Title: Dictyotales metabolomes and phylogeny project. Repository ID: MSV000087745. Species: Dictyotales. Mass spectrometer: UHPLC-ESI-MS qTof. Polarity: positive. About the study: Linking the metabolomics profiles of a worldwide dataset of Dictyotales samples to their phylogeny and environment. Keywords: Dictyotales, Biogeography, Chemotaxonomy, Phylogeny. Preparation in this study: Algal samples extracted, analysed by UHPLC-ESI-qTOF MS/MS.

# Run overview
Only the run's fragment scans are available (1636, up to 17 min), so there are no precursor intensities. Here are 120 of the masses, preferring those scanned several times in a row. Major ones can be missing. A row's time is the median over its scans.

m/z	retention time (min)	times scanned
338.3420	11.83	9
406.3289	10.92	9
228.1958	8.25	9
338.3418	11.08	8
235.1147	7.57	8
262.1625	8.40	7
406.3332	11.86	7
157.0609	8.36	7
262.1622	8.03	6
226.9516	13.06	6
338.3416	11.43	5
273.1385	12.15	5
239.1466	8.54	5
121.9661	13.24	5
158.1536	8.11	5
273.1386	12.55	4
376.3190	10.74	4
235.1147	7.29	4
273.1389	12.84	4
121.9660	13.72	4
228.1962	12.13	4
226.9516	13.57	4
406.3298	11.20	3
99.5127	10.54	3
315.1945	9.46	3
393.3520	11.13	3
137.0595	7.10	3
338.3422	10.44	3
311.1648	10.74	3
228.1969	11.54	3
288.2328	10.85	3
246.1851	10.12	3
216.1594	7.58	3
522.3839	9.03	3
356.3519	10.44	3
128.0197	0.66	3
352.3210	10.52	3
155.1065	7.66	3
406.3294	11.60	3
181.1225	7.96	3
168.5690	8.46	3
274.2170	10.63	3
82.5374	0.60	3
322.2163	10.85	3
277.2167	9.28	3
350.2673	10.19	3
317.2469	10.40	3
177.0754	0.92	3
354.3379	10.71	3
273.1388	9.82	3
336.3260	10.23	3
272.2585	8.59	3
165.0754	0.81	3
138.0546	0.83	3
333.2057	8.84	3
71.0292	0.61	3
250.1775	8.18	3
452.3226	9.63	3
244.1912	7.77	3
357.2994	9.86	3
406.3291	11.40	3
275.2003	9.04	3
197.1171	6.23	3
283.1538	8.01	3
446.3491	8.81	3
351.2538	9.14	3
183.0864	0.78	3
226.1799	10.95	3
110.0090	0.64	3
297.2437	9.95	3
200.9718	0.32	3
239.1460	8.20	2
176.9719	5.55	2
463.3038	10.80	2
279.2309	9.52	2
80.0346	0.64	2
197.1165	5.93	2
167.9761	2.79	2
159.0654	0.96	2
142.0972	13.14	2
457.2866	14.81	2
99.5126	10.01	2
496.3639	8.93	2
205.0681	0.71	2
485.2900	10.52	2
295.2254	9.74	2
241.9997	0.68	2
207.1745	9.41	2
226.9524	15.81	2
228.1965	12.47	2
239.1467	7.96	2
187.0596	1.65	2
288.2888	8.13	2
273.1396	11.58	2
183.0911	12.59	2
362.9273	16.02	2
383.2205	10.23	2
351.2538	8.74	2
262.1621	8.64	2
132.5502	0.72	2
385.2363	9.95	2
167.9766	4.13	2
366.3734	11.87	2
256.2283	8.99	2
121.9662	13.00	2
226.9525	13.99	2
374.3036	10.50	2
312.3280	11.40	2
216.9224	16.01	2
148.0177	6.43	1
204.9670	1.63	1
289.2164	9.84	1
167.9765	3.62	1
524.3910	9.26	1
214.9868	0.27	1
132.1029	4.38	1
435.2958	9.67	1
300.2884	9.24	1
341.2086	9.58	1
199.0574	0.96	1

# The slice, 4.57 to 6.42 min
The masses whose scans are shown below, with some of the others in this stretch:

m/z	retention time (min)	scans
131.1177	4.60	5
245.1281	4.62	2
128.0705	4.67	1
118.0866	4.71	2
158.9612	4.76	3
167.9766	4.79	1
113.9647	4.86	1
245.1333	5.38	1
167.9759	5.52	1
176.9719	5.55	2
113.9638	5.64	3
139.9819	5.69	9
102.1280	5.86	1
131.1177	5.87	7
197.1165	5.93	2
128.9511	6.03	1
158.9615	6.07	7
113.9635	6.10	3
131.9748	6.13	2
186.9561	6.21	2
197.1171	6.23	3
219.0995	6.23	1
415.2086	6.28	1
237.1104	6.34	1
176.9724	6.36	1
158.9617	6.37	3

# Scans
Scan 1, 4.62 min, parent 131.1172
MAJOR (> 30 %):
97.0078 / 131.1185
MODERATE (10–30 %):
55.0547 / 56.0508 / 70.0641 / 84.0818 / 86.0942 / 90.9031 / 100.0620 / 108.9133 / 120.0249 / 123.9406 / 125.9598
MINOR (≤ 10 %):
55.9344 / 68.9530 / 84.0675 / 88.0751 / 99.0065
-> The ion is C6H15N2O+. A better scan would help confirm this. Some main peaks are unassigned, so the spectrum may be mixed.

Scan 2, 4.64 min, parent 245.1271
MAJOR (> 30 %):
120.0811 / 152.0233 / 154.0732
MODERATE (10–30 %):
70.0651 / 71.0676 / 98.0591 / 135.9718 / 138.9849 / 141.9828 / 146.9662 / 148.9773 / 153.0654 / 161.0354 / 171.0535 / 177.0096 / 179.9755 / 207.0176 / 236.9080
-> Ion formula probably C14H17N2O2+. Some main peaks are unassigned, so the spectrum may be mixed.

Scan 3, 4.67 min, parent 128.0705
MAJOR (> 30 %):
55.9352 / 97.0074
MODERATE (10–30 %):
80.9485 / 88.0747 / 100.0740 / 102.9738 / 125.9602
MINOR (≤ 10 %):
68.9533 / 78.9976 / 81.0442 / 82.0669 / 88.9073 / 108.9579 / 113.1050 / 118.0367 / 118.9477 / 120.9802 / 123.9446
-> Ion formula probably C6H10NO2+. Some main peaks are unassigned, so the spectrum may be mixed.

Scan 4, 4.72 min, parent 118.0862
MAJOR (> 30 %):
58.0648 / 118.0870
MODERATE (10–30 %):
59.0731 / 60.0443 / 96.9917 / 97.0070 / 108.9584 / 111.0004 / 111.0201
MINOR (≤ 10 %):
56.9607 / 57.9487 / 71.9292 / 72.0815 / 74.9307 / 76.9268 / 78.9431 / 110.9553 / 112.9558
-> The ion is C5H12NO2+. Likely class: Carboxylic acids and derivatives.
Peak assignments: 118.0870 C5H12NO2+ (precursor) | 72.0815 C4H10N+ | 60.0443 C2H6NO+ | 58.0648 C3H8N+

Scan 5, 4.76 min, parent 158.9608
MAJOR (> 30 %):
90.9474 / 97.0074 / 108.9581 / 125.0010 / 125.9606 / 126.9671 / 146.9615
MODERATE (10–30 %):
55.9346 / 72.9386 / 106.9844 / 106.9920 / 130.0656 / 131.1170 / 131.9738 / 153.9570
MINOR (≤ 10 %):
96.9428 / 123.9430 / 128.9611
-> Reads as inorganic or metal-containing ion.

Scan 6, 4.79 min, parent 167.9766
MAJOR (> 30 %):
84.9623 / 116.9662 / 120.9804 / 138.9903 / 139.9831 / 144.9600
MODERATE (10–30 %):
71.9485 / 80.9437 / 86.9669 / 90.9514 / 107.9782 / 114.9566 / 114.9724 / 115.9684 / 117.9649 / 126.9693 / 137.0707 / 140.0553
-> Reads as inorganic or metal-containing ion.

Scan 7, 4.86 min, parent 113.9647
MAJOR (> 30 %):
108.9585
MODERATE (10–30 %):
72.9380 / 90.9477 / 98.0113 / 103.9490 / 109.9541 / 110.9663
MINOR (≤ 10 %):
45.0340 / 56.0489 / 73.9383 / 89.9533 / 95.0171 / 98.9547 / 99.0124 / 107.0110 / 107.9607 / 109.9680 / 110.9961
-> Reads as inorganic or metal-containing ion.

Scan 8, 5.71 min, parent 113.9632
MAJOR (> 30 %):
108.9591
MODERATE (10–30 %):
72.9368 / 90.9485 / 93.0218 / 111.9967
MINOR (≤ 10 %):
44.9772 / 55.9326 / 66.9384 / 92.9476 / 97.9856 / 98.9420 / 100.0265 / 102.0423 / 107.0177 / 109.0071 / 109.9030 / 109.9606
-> Reads as inorganic or metal-containing ion.

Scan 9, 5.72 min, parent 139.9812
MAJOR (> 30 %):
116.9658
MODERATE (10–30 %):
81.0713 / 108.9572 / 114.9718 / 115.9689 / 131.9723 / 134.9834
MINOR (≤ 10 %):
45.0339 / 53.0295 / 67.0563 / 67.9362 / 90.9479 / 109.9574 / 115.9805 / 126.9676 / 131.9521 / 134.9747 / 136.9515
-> Reads as inorganic or metal-containing ion.

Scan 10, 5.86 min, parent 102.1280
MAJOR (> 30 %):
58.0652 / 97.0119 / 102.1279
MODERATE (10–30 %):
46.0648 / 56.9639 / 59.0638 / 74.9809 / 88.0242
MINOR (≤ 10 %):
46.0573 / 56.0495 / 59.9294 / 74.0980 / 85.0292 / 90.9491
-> [M+H]+ of C6H15N; best candidate, uncertain: Triethylamine, CCN(CC)CC.

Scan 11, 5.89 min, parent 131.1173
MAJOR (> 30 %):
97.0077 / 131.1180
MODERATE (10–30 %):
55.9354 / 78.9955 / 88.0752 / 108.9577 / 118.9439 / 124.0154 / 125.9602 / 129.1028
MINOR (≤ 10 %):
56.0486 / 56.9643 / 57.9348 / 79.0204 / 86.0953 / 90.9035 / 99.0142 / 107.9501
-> Ion formula probably C6H15N2O+. Some main peaks are unassigned, so the spectrum may be mixed.

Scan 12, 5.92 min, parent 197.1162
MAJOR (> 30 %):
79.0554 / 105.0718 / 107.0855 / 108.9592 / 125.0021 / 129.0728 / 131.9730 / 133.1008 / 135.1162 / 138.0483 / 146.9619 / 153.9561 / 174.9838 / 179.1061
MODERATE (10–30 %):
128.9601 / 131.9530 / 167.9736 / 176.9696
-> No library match. Formula: undetermined. Losses from the precursor: H2O to 179.1061, CH2O2 + H2O to 133.1008. By mass alone: 135.1162 C10H15+, 133.1008 C10H13+, 107.0855 C8H11+.

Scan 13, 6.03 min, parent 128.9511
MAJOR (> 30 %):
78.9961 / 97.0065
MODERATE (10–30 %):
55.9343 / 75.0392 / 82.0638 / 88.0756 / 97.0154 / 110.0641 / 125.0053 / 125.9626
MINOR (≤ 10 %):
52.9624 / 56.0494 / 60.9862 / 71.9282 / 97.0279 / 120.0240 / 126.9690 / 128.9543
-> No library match. Formula: undetermined.

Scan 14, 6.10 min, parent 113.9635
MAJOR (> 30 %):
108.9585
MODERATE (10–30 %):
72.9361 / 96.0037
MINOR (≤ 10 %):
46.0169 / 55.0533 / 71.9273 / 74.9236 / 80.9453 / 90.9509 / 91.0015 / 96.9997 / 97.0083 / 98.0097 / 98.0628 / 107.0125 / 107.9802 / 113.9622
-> Reads as inorganic or metal-containing ion.

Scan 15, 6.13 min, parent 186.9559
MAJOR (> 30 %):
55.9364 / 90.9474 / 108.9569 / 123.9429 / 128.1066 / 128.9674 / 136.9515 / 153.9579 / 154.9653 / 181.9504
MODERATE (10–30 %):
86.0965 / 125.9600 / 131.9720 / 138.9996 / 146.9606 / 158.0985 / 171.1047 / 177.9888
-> Reads as inorganic or metal-containing ion.

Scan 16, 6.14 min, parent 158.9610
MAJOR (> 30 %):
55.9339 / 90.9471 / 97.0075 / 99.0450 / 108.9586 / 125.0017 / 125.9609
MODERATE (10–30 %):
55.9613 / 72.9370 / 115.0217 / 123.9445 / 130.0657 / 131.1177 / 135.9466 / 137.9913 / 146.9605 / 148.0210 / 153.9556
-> Reads as inorganic or metal-containing ion.

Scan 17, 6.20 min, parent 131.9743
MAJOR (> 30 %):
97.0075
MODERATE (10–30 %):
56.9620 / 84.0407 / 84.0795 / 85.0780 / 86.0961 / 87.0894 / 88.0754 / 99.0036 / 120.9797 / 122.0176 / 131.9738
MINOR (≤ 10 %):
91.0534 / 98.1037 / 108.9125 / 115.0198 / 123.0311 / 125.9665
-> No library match. Formula: undetermined.

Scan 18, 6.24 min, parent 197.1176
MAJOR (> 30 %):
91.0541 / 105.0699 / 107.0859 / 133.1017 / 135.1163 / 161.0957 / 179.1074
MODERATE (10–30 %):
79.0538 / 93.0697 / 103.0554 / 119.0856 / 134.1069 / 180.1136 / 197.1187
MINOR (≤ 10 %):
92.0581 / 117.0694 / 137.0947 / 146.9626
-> Putatively Loliolide (C11H16O3, [M+H]+): CC1(C)CC(O)CC2(C)OC(=O)C=C12. Belongs to Organoheterocyclic compounds / Benzofurans.
Peak assignments: 197.1187 C11H17O3+ (precursor) | 179.1074 C11H15O2+ | 161.0957 C11H13O+ | 135.1163 C10H15+ | 133.1017 C10H13+ | 119.0856 C9H11+ | 117.0694 C9H9+ | 107.0859 C8H11+ | 105.0699 C8H9+ | 93.0697 C7H9+ | 91.0541 C7H7+ | 79.0538 C6H7+

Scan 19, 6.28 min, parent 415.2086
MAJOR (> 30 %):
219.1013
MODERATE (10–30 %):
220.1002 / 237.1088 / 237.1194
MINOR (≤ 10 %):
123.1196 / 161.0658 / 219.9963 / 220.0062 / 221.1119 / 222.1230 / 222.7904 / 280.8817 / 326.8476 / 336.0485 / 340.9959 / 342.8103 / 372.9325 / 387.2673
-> Elutes with scan 18, and together they fit one molecule, C11H16O3, as [M+H]+ there and [2M+Na]+ here. Likely Loliolide, CC1(C)CC(O)CC2(C)OC(=O)C=C12 (C11H16O3, [2M+Na]+). Another ion of the same compound would help confirm this.
Peak assignments: 237.1088 C11H18NaO4+ | 219.1013 C13H15O3+

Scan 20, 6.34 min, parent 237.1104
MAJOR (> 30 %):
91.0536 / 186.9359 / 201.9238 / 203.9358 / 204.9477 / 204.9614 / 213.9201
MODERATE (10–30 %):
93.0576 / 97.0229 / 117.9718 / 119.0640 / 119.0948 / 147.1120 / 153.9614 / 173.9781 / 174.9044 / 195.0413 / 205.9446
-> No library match. Formula: undetermined. Losses from the precursor: C6H10O4 to 91.0536. By mass alone: 147.1120 C6H15N2O2+, 91.0536 C7H7+. Possible markers: 91.0536 (benzyl or tropylium).

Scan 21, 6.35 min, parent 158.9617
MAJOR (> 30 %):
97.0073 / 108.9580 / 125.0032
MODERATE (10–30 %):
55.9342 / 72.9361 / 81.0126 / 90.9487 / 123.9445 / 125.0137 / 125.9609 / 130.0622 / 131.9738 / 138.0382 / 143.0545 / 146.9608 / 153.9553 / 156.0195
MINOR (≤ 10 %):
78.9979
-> Reads as salt cluster ion.

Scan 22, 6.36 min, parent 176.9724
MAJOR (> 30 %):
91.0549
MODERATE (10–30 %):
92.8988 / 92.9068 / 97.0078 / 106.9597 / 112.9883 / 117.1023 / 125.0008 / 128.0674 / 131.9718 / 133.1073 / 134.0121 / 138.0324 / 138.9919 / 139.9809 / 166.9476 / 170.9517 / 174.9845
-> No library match. Formula: undetermined.

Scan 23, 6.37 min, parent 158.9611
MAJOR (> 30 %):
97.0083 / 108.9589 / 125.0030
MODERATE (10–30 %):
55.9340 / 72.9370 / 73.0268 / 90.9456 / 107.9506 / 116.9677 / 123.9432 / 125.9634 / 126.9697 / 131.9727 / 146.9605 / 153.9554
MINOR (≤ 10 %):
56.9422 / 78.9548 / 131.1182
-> Reads as inorganic or metal-containing ion.

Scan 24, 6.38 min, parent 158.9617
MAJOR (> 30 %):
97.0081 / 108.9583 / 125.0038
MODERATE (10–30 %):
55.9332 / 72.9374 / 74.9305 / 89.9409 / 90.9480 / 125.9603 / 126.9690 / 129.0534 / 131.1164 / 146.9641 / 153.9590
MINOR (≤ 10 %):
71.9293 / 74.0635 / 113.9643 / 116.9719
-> Reads as salt cluster ion.

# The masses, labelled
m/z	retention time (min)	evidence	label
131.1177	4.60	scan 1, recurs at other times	probably C6H15N2O+ (the spectrum may be mixed) (perhaps background, or a peak's tail)
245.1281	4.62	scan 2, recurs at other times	tentatively C14H17N2O2+ (the spectrum may be mixed) (perhaps background, or a peak's tail)
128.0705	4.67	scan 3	tentatively C6H10NO2+ (the spectrum may be mixed)
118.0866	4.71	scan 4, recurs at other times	C5H12NO2+ (perhaps background, or a peak's tail)
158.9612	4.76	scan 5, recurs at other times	probably an inorganic or metal-containing ion (perhaps background, or a peak's tail)
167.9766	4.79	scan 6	probably an inorganic or metal-containing ion
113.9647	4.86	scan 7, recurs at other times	probably an inorganic or metal-containing ion (perhaps background, or a peak's tail)
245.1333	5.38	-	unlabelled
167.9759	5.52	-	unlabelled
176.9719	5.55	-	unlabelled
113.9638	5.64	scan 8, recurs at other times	probably an inorganic or metal-containing ion (perhaps background, or a peak's tail)
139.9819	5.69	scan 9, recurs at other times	probably an inorganic or metal-containing ion (perhaps background, or a peak's tail)
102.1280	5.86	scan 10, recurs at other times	tentatively Triethylamine, C6H15N [M+H]+, usually a lab contaminant (perhaps background, or a peak's tail)
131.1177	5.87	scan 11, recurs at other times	tentatively C6H15N2O+ (the spectrum may be mixed) (perhaps background, or a peak's tail)
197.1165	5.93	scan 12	unlabelled
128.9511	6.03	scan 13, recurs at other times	unlabelled (perhaps background, or a peak's tail)
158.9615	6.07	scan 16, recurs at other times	probably an inorganic or metal-containing ion (perhaps background, or a peak's tail)
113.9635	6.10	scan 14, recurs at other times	probably an inorganic or metal-containing ion (perhaps background, or a peak's tail)
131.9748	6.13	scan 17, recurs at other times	unlabelled (perhaps background, or a peak's tail)
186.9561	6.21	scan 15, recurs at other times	probably an inorganic or metal-containing ion (perhaps background, or a peak's tail)
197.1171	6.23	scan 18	putatively Loliolide, C11H16O3 [M+H]+
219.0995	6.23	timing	probably [M+Na]+ of the molecule that gives 197.1171 (putatively Loliolide)
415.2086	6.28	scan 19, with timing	probably [2M+Na]+ of the molecule that gives 197.1171 (putatively Loliolide)
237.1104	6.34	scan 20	unlabelled
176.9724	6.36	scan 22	unlabelled
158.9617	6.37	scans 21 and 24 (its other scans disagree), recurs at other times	probably a salt cluster ion (perhaps background, or a peak's tail)

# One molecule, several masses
- At 6.23 min, 3 masses probably come from one molecule, putatively Loliolide (C11H16O3): 197.1171 [M+H]+, 219.0995 [M+Na]+ and 415.2086 [2M+Na]+.